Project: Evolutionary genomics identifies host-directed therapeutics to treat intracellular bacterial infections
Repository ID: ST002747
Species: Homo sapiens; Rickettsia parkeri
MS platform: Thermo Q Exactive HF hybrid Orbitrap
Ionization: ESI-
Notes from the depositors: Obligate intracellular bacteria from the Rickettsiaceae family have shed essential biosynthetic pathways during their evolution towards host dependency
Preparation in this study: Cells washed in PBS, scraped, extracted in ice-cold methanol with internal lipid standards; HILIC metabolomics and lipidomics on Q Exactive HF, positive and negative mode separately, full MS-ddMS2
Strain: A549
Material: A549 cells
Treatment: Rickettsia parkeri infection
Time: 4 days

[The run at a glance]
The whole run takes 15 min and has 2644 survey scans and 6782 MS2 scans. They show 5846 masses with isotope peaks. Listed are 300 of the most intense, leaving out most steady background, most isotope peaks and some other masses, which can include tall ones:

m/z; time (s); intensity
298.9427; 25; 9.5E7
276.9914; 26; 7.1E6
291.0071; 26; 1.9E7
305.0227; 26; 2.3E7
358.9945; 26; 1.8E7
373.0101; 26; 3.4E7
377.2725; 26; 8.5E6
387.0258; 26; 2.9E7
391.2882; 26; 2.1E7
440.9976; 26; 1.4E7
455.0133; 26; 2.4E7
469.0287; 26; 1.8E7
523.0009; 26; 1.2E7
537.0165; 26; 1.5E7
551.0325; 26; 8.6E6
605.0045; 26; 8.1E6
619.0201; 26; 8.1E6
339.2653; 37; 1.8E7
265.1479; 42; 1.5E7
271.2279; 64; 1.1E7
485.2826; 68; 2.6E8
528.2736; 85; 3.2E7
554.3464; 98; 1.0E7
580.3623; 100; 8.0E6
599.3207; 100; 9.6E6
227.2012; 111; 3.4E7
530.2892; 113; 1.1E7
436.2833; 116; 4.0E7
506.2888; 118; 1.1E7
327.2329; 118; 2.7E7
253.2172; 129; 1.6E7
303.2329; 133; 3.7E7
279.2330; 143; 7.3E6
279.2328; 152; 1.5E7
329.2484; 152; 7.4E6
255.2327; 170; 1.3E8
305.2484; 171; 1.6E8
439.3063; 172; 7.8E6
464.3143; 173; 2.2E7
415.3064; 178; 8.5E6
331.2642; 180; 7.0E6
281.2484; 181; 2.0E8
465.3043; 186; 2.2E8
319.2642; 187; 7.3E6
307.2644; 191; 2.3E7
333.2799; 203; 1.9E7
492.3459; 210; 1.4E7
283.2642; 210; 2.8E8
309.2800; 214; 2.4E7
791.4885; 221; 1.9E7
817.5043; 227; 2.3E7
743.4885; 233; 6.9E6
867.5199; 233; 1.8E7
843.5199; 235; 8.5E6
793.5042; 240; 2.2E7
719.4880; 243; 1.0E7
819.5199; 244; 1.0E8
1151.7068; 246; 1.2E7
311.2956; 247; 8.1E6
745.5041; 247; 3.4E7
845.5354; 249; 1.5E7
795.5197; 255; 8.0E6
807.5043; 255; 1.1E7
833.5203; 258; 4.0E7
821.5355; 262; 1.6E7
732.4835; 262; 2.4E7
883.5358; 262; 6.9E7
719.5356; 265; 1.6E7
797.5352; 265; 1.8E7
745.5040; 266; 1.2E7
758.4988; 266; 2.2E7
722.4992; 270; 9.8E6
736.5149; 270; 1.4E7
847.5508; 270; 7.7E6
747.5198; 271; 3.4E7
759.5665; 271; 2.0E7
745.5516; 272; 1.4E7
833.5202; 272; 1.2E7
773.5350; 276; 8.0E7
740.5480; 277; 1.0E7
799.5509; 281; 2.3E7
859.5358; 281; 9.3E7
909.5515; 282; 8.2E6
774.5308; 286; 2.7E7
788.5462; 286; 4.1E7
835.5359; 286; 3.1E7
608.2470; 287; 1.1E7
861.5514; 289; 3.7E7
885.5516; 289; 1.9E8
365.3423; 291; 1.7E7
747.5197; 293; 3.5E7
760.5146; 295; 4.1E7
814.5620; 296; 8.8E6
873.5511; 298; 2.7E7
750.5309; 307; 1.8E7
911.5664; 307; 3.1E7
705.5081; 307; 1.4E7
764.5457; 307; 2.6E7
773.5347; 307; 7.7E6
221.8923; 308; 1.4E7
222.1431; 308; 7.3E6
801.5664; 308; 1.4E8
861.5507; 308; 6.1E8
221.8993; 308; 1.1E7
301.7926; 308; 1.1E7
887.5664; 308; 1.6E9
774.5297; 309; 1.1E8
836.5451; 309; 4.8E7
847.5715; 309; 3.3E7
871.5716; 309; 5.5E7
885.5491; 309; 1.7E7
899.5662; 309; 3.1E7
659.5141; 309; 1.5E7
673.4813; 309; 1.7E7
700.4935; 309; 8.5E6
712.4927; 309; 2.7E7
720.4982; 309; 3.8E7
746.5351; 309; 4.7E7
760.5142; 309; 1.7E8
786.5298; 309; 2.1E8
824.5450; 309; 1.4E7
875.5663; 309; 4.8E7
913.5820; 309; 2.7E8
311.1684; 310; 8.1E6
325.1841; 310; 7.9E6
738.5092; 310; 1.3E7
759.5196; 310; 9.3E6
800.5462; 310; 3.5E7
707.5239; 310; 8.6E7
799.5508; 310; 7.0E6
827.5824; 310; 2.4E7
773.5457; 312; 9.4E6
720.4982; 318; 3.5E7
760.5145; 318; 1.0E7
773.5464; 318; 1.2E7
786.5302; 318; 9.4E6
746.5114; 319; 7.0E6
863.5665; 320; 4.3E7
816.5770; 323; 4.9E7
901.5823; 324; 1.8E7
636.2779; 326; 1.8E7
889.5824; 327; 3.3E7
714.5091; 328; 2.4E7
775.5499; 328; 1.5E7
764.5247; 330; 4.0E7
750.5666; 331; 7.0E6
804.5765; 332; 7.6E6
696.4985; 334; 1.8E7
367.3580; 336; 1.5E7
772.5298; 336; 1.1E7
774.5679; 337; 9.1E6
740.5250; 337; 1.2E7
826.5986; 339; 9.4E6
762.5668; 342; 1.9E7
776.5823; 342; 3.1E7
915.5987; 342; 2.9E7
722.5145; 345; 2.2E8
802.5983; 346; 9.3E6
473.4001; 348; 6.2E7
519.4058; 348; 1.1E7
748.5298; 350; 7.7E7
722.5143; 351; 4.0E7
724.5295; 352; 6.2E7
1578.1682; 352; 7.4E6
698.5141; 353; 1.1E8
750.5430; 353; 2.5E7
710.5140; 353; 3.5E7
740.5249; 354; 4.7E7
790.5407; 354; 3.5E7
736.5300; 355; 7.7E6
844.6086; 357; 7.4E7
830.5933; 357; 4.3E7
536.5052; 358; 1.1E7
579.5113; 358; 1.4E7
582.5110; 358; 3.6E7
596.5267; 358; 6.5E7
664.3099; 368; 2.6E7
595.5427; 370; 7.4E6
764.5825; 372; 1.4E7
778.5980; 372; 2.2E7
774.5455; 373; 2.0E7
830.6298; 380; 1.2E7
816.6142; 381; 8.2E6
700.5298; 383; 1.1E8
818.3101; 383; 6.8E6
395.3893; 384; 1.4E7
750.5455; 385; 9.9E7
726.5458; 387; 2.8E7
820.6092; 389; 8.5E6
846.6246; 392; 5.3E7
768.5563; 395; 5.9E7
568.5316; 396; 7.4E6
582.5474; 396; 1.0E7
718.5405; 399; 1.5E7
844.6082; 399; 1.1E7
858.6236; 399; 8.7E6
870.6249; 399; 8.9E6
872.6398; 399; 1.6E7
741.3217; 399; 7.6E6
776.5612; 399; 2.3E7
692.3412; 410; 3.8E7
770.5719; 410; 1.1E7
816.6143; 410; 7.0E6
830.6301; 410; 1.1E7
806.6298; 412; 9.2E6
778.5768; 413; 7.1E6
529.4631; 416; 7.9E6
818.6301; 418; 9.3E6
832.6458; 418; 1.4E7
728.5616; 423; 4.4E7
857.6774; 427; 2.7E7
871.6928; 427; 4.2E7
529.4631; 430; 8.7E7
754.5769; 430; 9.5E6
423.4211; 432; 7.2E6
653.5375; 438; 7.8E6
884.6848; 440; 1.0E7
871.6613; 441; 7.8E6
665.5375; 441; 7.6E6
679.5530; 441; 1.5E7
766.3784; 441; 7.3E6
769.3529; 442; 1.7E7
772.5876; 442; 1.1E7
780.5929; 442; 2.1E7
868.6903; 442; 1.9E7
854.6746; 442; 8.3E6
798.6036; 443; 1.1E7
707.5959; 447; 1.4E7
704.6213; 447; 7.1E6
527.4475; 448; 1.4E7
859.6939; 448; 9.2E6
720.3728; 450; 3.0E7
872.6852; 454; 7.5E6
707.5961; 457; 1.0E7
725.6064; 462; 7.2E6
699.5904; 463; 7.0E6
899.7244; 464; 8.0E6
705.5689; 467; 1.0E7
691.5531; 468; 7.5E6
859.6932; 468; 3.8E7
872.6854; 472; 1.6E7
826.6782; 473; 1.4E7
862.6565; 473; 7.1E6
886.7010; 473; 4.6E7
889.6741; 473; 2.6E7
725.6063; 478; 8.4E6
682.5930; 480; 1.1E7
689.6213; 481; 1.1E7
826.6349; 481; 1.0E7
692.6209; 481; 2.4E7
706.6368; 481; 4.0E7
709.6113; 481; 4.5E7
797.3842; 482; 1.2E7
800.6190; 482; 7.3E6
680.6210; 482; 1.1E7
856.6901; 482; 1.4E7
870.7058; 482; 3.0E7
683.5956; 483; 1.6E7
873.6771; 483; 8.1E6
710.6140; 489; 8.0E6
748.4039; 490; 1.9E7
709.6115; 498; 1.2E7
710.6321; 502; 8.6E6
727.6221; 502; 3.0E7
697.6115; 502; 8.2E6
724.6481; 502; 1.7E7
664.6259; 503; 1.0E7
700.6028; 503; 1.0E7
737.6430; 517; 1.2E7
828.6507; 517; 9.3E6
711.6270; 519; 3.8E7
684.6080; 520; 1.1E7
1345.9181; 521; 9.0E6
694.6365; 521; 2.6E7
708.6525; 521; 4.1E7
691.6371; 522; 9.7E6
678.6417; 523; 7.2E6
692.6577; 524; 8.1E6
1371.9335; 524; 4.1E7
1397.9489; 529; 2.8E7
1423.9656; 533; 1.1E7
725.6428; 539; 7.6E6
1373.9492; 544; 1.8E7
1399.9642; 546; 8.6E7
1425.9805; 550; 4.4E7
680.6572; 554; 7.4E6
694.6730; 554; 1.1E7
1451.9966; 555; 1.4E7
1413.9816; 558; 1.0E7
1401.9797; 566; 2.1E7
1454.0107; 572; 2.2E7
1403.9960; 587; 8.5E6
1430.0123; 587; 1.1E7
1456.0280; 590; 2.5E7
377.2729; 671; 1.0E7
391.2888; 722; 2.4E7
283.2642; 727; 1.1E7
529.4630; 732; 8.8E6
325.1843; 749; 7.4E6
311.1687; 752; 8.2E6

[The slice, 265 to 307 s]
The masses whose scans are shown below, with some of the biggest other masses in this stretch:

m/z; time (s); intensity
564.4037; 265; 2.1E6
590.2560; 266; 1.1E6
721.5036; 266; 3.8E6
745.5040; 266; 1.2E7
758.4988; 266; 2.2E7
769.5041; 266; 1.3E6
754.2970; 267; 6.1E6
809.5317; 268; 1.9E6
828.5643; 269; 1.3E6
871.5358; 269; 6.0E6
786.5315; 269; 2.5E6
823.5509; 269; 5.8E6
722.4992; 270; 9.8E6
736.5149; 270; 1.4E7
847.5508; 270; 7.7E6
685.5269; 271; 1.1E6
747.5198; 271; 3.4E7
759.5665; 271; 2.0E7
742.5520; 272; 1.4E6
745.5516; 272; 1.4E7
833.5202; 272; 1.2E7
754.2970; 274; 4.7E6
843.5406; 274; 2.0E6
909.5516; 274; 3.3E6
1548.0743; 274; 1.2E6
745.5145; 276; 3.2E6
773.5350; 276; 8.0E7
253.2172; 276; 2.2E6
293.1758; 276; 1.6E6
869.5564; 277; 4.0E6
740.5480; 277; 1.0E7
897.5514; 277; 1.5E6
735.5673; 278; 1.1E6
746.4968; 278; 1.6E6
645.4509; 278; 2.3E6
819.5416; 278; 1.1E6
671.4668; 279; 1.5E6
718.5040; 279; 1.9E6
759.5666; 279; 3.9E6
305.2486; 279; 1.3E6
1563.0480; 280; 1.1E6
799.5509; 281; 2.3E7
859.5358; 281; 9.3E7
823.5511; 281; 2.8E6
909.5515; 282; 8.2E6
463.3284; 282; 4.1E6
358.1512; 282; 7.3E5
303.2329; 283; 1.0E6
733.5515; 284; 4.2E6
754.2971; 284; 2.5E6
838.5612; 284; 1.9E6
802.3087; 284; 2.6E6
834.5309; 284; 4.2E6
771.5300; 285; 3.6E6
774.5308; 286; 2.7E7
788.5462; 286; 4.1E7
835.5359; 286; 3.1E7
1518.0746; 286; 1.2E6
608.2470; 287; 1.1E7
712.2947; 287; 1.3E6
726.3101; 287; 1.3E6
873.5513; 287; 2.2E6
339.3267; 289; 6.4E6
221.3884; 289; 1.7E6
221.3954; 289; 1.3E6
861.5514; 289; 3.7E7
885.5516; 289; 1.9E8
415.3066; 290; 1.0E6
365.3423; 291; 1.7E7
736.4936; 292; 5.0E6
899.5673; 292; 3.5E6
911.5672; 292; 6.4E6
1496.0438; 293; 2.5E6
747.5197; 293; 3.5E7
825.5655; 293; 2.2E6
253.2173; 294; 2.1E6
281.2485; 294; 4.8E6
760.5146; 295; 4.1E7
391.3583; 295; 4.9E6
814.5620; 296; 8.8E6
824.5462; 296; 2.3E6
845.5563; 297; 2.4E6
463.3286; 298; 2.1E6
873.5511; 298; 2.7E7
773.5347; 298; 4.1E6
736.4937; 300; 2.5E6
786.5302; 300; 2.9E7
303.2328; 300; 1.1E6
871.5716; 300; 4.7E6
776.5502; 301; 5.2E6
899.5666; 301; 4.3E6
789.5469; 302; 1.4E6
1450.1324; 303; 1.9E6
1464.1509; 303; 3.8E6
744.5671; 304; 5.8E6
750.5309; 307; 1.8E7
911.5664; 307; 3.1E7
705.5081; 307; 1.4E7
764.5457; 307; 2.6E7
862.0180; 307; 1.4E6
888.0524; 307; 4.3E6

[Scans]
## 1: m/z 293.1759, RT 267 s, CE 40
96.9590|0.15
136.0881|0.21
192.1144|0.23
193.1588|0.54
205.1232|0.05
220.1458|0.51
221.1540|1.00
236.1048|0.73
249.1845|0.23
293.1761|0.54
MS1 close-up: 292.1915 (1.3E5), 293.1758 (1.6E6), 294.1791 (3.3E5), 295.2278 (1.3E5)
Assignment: Neutral losses: CO2 to 249.1845. No formula scored well. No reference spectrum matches.

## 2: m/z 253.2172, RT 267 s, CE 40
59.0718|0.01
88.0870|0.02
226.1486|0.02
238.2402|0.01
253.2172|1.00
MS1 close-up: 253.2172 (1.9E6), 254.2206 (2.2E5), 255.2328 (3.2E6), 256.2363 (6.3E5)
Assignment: Tentative composition C16H29O2-. This scan alone may not settle the call.

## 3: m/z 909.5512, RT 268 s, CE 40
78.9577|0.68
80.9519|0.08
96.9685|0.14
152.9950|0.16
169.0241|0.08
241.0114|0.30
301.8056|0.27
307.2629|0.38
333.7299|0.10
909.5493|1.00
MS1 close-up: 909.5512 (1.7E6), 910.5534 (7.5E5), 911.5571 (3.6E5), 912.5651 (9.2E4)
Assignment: Ion formula C49H82O13P-; adduct and structure open.

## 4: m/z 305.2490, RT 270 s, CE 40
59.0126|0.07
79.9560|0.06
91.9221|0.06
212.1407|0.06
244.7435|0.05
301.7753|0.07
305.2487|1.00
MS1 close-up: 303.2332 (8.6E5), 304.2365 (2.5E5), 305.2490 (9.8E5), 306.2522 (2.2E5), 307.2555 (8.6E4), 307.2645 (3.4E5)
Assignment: Tentative composition C20H33O2-. Possibly formed in the source.

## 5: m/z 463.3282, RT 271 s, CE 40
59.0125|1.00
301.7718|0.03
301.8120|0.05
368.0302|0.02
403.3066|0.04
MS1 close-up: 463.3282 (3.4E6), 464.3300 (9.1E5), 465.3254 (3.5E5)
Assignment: Tentative composition C24H47O8-. This scan alone may not settle the call.

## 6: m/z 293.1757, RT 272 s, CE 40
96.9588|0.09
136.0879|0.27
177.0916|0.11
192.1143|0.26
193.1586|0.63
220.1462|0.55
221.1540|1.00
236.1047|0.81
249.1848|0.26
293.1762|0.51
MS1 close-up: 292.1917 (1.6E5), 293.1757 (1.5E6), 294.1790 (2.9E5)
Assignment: Neutral losses: CO2 to 249.1848. No formula scored well. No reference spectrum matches.

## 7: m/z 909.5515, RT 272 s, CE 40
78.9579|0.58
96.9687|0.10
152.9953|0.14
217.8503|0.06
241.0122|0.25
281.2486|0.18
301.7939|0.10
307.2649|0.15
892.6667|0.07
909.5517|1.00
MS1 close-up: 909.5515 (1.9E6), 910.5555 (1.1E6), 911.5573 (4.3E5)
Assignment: Ion formula C49H82O13P-; adduct and structure open.

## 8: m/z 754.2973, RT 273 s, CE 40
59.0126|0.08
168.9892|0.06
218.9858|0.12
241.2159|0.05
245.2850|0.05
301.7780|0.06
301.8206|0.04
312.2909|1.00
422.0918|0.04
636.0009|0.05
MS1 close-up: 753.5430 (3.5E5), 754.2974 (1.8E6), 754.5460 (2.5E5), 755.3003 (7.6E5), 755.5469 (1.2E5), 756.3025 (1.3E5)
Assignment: No formula scored well. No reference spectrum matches.

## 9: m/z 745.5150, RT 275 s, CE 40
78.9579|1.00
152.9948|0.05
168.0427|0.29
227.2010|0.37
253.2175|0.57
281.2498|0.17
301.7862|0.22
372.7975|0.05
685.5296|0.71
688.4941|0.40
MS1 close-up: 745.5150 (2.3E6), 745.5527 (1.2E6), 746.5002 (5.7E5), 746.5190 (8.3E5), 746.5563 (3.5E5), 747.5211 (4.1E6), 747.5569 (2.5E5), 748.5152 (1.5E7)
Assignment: Tentative composition C39H74N2O9P-.
Peaks:
253.2175: C16H29O2-
227.2010: C14H27O2-
168.0427: C4H11NO4P-

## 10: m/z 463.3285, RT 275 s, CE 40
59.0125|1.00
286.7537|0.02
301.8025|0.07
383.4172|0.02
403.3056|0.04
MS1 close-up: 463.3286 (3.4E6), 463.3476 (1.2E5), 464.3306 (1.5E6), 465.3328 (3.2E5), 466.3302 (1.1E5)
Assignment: Tentative composition C24H47O8-. This scan alone may not settle the call.

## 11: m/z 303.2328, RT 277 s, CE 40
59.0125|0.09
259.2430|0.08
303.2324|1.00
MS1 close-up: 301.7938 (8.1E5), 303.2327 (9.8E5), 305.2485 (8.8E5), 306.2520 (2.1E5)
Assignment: Ion formula C20H31O2-; adduct and structure open. This scan alone may not settle the call.

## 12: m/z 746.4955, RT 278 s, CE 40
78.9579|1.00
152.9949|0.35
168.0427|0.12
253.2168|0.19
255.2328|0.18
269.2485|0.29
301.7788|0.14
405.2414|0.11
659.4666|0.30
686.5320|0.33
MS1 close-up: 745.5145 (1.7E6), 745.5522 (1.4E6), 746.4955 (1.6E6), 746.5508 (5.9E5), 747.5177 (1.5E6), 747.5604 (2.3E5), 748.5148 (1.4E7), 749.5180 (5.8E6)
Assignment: Tentative composition C39H73NO10P-. Likely class: Glycerophospholipids.
Peaks:
659.4666: C36H68O8P- loss of C3H5NO2
405.2414: C20H38O6P-
269.2485: C17H33O2-
255.2328: C16H31O2-
253.2168: C16H29O2-
168.0427: C4H11NO4P-
152.9949: C3H6O5P-

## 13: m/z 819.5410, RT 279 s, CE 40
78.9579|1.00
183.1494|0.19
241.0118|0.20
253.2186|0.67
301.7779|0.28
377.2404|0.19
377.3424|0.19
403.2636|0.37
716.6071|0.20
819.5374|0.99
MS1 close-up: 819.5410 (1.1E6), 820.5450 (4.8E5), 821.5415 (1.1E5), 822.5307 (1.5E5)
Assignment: Tentative composition C43H80O12P-. This scan alone may not settle the call.

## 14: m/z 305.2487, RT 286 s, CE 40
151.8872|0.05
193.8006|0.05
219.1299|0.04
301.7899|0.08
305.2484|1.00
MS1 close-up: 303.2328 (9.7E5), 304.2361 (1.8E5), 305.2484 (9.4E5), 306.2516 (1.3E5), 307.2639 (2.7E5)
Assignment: Tentative composition C20H33O2-. Possibly formed in the source.

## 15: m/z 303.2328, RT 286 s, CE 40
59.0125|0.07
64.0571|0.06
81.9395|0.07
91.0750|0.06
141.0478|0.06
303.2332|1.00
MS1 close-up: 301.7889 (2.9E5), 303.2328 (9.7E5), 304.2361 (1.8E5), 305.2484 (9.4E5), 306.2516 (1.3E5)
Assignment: Ion formula C20H31O2-; adduct and structure open. This scan alone may not settle the call.

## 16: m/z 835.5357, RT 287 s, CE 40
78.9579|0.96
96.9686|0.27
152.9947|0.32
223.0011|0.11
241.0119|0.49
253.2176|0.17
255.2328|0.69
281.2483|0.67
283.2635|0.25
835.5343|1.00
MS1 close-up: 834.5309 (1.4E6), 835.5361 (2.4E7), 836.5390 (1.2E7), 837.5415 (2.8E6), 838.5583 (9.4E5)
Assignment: Ion formula C46H77NO10P-; adduct and structure open. Likely class: Glycerophospholipids. What was isolated is the M+1 isotope of that ion.

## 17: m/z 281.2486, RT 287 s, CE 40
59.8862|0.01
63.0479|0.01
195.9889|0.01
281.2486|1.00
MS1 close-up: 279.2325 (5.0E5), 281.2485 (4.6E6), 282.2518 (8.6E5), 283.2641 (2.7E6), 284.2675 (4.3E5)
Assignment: Tentative composition C18H33O2-. Possibly formed in the source.

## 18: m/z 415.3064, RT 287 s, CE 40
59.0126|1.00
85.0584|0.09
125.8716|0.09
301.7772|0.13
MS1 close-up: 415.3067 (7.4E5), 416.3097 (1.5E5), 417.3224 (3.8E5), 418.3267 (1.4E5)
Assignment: Tentative composition C23H43O6-. This scan alone may not settle the call.

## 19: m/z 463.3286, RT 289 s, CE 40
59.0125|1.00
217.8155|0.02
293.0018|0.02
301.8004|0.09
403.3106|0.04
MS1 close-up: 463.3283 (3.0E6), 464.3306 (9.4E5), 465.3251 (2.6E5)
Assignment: Tentative composition C24H47O8-. This scan alone may not settle the call.

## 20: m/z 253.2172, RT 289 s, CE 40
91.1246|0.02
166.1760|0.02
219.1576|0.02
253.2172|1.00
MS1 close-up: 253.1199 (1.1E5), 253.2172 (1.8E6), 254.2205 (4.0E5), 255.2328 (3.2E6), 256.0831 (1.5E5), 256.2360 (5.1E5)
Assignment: Tentative composition C16H29O2-. This scan alone may not settle the call.

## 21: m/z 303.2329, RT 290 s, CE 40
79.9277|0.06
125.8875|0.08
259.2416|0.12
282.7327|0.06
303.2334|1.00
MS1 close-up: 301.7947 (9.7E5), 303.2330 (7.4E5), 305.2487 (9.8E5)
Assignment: Ion formula C20H31O2-; adduct and structure open. This scan alone may not settle the call.

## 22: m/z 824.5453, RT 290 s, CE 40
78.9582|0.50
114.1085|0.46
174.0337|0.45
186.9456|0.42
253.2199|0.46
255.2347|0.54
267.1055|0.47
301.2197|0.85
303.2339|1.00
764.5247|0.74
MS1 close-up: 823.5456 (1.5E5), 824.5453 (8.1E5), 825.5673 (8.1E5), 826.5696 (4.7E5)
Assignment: Ion formula C45H79NO10P-; adduct and structure open.

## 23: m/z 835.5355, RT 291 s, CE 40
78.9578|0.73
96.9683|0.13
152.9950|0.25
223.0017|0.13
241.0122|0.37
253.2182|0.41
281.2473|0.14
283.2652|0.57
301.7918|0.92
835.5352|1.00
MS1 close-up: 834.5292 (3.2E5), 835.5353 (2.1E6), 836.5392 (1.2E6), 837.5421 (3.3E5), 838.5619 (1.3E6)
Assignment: Ion formula C46H77NO10P-; adduct and structure open. What was isolated is the M+1 isotope of that ion.

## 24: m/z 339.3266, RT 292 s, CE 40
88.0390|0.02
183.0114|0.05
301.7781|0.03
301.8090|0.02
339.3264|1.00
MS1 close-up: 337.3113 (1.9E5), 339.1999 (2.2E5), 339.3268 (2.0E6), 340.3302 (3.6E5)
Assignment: Tentative composition C22H43O2-. This scan alone may not settle the call.

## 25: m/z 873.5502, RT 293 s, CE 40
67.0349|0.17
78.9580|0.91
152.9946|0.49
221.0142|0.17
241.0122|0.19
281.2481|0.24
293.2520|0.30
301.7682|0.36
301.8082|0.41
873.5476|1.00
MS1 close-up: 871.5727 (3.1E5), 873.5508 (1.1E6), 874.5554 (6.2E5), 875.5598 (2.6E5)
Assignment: Ion formula C46H82O13P-; adduct and structure open. This scan alone may not settle the call.

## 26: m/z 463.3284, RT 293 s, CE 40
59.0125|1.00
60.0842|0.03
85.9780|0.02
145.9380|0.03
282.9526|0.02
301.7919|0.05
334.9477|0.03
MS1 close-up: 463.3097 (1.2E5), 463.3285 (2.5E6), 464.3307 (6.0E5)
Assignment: Tentative composition C24H47O8-.

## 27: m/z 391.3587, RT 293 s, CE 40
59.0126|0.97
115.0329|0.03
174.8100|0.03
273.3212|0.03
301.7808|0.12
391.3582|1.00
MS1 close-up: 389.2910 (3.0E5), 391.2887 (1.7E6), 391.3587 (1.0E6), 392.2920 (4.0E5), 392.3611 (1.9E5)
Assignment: Tentative composition C26H47O2-. The spectrum may be mixed.

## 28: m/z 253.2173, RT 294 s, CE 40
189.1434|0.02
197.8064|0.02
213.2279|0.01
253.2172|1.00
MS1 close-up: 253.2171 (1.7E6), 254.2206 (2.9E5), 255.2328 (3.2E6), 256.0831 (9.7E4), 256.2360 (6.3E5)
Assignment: Tentative composition C16H29O2-. This scan alone may not settle the call.

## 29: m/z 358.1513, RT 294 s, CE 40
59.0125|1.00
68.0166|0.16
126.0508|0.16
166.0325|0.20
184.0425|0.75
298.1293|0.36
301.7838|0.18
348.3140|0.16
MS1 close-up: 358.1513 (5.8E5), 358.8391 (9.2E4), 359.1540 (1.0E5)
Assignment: Tentative composition C16H24NO8-. Much of the strong signal is not assigned to this ion.

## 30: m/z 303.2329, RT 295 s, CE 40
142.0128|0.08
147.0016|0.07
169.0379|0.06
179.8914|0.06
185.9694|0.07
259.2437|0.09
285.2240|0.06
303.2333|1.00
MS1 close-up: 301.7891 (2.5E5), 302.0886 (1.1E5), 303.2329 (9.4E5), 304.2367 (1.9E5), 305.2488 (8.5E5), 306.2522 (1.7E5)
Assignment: Ion formula C20H31O2-; adduct and structure open. This scan alone may not settle the call.

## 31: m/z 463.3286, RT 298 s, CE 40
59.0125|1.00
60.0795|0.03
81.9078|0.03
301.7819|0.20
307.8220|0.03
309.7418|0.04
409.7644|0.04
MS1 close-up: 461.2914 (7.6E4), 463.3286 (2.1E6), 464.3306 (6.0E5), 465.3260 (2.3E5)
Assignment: Tentative composition C24H47O8-. This scan alone may not settle the call.

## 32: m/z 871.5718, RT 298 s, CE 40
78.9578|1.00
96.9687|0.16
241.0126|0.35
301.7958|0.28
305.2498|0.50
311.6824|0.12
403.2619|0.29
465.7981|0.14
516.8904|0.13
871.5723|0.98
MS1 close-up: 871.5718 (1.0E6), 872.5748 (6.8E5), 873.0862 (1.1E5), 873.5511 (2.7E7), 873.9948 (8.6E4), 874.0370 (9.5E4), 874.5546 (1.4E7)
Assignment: Ion formula C47H84O12P-; adduct and structure open.

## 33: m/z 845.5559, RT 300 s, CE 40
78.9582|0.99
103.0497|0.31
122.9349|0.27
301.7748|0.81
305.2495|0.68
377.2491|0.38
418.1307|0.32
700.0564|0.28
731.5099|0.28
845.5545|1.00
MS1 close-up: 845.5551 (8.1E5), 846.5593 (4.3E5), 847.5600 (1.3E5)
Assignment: Tentative composition C45H82O12P-.

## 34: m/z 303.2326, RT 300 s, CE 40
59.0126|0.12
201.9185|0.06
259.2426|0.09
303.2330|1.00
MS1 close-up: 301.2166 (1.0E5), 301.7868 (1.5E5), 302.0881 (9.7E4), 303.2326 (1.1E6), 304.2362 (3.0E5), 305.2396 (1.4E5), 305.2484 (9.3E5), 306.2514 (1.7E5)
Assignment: Ion formula C20H31O2-; adduct and structure open. This scan alone may not settle the call.

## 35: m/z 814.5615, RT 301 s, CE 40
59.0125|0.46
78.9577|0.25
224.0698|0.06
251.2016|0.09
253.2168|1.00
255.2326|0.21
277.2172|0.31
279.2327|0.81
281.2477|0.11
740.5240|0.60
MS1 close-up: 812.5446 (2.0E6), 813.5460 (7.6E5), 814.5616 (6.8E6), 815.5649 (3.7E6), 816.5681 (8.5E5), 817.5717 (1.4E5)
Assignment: Lipid: PC 16:1_18:2 (C42H78NO8P, [M+CH3COO]-). Chain lengths come from the fragments; sn-positions and double-bond positions are open.
Peaks:
740.5240: C41H75NO8P- loss of C3H6O2
281.2477: C18H33O2-
279.2327: C18H31O2-
277.2172: C18H29O2-
255.2326: C16H31O2-
253.2168: C16H29O2-
251.2016: C16H27O2-
224.0698: C7H15NO5P-

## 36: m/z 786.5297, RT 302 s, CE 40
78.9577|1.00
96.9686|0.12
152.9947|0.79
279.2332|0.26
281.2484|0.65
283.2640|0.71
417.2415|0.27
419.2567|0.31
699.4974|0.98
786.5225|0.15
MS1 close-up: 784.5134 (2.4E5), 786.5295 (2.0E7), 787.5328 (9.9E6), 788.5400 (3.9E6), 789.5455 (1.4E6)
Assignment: Lipid: PS 36:2 (C42H78NO10P, [M-H]-). Only the total of carbons and double bonds is known.
Peaks:
786.5225: C42H77NO10P- precursor
699.4974: C39H72O8P- loss of C3H5NO2
419.2567: C21H40O6P-
417.2415: C21H38O6P-
283.2640: C18H35O2-
281.2484: C18H33O2-
279.2332: C18H31O2-
152.9947: C3H6O5P-
96.9686: H2O4P-

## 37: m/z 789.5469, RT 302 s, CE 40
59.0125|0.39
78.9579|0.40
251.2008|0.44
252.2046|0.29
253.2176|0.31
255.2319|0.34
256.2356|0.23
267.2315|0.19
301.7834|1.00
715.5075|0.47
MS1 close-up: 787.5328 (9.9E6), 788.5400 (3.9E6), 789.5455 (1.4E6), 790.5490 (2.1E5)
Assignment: Tentative composition C42H79NO10P-. What was isolated is the M+1 isotope of that ion.

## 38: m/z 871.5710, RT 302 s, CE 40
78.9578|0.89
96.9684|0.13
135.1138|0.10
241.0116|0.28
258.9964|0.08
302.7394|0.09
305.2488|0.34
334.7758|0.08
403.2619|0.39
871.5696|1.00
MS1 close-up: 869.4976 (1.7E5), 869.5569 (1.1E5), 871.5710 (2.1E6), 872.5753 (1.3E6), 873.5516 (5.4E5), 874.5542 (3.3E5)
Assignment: Ion formula C47H84O12P-; adduct and structure open.

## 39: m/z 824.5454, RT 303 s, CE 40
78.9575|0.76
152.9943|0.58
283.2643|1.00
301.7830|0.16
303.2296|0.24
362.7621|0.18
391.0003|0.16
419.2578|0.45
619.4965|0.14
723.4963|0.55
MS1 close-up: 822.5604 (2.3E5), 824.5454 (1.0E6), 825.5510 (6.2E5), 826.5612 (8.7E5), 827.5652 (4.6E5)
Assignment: Lipid PS 39:4 (C45H80NO10P, [M-H]-); chains and positions are not fixed.
Peaks:
723.4963: C41H72O8P- loss of C4H7NO2
619.4965: C41H65NO3-•
419.2578: C28H35O3-
283.2643: C18H35O2-

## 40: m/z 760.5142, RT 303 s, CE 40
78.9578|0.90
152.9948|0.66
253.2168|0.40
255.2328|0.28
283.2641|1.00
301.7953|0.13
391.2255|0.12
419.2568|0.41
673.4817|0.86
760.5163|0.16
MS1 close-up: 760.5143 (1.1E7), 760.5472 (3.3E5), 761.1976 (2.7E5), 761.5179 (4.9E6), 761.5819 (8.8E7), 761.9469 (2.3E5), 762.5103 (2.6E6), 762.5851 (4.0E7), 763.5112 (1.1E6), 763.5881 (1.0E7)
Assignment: Level 3: PS 16:1_18:0 | C40H76NO10P | [M-H]-. Chain lengths come from the fragments; sn-positions and double-bond positions are open.
Peaks:
760.5163: C40H75NO10P- precursor
673.4817: C37H70O8P- loss of C3H5NO2
419.2568: C21H40O6P-
391.2255: C19H36O6P-
283.2641: C18H35O2-
255.2328: C16H31O2-
253.2168: C16H29O2-
152.9948: C3H6O5P-

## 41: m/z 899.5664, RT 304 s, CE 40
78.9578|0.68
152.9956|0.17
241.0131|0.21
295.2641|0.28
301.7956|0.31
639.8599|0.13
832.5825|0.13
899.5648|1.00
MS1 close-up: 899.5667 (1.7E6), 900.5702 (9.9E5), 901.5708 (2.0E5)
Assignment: Tentative composition C48H84O13P-.

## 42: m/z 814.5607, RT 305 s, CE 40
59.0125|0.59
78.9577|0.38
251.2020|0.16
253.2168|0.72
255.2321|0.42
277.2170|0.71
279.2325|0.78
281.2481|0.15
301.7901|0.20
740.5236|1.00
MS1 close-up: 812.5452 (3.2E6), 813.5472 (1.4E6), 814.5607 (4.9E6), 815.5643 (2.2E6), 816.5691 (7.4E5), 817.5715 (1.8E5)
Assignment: phosphatidylcholine; PC 34:3; C42H78NO8P; [M+CH3COO]-. Sum composition; the individual chains are not resolved.
Peaks:
740.5236: C41H75NO8P- loss of C3H6O2
281.2481: C18H33O2-
279.2325: C18H31O2-
277.2170: C18H29O2-
255.2321: C16H31O2-
253.2168: C16H29O2-
251.2020: C16H27O2-

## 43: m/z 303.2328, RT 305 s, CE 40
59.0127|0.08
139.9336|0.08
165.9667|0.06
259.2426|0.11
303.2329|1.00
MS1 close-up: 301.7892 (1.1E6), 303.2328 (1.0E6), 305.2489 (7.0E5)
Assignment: Ion formula C20H31O2-; adduct and structure open. This scan alone may not settle the call.

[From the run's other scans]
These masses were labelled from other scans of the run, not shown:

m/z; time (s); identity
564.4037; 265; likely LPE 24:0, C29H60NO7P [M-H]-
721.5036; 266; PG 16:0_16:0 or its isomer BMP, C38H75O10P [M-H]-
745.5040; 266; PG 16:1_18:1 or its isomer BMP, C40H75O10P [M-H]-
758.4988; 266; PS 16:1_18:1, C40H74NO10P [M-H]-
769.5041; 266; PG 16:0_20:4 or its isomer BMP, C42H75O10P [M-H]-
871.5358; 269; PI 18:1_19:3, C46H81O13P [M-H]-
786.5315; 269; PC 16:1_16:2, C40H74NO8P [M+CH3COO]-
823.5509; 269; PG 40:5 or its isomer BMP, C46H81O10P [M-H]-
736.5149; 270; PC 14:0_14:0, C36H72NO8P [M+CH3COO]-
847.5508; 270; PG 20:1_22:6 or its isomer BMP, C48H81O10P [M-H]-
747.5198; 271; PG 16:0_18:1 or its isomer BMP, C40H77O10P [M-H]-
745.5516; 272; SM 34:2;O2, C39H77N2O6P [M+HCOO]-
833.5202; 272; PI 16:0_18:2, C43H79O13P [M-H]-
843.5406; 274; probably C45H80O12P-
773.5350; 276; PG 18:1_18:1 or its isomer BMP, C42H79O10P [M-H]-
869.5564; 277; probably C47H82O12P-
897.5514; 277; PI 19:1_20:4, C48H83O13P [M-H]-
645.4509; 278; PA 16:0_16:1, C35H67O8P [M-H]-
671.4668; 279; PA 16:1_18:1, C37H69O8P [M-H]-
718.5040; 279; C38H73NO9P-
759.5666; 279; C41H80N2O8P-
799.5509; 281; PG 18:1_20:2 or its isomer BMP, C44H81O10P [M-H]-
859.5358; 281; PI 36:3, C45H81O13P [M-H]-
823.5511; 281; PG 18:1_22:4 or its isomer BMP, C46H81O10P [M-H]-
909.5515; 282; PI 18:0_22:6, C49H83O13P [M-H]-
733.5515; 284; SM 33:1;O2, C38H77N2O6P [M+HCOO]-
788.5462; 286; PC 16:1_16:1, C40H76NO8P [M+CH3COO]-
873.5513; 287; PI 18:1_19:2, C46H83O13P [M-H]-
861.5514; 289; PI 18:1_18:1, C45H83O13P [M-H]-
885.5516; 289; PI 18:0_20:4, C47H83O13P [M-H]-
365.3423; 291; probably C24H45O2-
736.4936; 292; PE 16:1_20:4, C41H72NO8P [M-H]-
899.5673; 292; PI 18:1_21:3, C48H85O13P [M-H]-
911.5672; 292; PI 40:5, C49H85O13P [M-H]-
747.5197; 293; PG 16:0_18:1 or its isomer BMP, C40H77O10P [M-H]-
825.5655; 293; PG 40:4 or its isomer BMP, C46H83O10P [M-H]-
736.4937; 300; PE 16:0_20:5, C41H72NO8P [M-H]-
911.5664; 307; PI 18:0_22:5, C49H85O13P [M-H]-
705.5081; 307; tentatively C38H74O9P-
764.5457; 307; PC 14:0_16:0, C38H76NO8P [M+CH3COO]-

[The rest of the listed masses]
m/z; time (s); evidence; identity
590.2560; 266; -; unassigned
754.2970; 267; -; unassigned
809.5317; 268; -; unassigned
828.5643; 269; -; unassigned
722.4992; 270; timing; probably [M+HCOO]- of the molecule that gives 736.5149 (PC 14:0_14:0)
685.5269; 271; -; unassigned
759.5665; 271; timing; probably [M+CH3COO]- of the molecule that gives 745.5516 (SM 34:2;O2)
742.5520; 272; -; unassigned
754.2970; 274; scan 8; unassigned
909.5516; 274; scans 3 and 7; probably C49H82O13P-
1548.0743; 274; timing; probably [2M-H]- of the molecule that gives 773.5350 (PG 18:1_18:1 or its isomer BMP)
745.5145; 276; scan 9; tentatively C39H74N2O9P-
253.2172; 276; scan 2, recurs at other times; tentatively C16H29O2- (perhaps background, or a peak's tail)
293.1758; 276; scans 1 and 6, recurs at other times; unassigned (perhaps background, or a peak's tail)
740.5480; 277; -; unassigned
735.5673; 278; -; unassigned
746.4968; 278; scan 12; tentatively C39H73NO10P-
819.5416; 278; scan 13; tentatively C43H80O12P-
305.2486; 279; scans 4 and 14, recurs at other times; tentatively C20H33O2- (perhaps background, or a peak's tail)
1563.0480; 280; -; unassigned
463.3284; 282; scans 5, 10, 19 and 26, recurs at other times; tentatively C24H47O8- (perhaps background, or a peak's tail)
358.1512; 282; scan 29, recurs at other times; tentatively C16H24NO8- (the spectrum may be mixed) (perhaps background, or a peak's tail)
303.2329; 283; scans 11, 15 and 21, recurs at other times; probably C20H31O2- (perhaps background, or a peak's tail)
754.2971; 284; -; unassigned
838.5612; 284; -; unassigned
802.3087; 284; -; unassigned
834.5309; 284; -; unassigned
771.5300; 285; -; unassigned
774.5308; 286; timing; probably [M+HCOO]- of the molecule that gives 788.5462 (PC 16:1_16:1)
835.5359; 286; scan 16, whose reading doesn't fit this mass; unassigned
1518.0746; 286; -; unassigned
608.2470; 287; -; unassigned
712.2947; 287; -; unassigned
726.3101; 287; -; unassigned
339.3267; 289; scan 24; tentatively C22H43O2-
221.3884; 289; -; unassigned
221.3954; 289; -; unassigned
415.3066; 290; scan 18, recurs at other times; tentatively C23H43O6- (perhaps background, or a peak's tail)
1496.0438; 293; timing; probably [2M-H]- of the molecule that gives 747.5197 (PG 16:0_18:1 or its isomer BMP)
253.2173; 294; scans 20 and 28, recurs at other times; tentatively C16H29O2- (perhaps background, or a peak's tail)
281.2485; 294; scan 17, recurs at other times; tentatively C18H33O2- (perhaps background, or a peak's tail)
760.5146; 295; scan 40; PS 16:1_18:0, C40H76NO10P [M-H]-
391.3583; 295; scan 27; tentatively C26H47O2- (the spectrum may be mixed)
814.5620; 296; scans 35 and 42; PC 16:1_18:2, C42H78NO8P [M+CH3COO]-
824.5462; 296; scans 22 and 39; PS 39:4, C45H80NO10P [M-H]-
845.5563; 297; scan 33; tentatively C45H82O12P-
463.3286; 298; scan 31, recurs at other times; tentatively C24H47O8- (perhaps background, or a peak's tail)
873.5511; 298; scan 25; probably C46H82O13P-
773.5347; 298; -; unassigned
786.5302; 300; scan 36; PS 36:2, C42H78NO10P [M-H]-
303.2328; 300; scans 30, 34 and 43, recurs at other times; probably C20H31O2- (perhaps background, or a peak's tail)
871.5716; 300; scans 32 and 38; probably C47H84O12P-
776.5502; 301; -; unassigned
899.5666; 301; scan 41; tentatively C48H84O13P-
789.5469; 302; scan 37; perhaps an isotope peak of C42H79NO10P-
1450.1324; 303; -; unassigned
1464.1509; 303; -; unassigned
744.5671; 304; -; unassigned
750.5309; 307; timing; probably [M+HCOO]- of the molecule that gives 764.5457 (PC 14:0_16:0)
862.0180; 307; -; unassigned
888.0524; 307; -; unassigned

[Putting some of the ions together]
- At 270 s, 2 masses probably come from one molecule, PC 14:0_14:0 (C36H72NO8P): 736.5149 [M+CH3COO]- and 722.4992 [M+HCOO]-.
- At 272 s, 2 masses probably come from one molecule, SM 34:2;O2 (C39H77N2O6P): 745.5516 [M+HCOO]- and 759.5665 [M+CH3COO]-.
- At 276 s, 2 masses probably come from one molecule, PG 18:1_18:1 or its isomer BMP (C42H79O10P): 773.5350 [M-H]- and 1548.0743 [2M-H]-.
- At 286 s, 2 masses probably come from one molecule, PC 16:1_16:1 (C40H76NO8P): 788.5462 [M+CH3COO]- and 774.5308 [M+HCOO]-.
- At 293 s, 2 masses probably come from one molecule, PG 16:0_18:1 or its isomer BMP (C40H77O10P): 747.5197 [M-H]- and 1496.0438 [2M-H]-.
- At 307 s, 2 masses probably come from one molecule, PC 14:0_16:0 (C38H76NO8P): 764.5457 [M+CH3COO]- and 750.5309 [M+HCOO]-.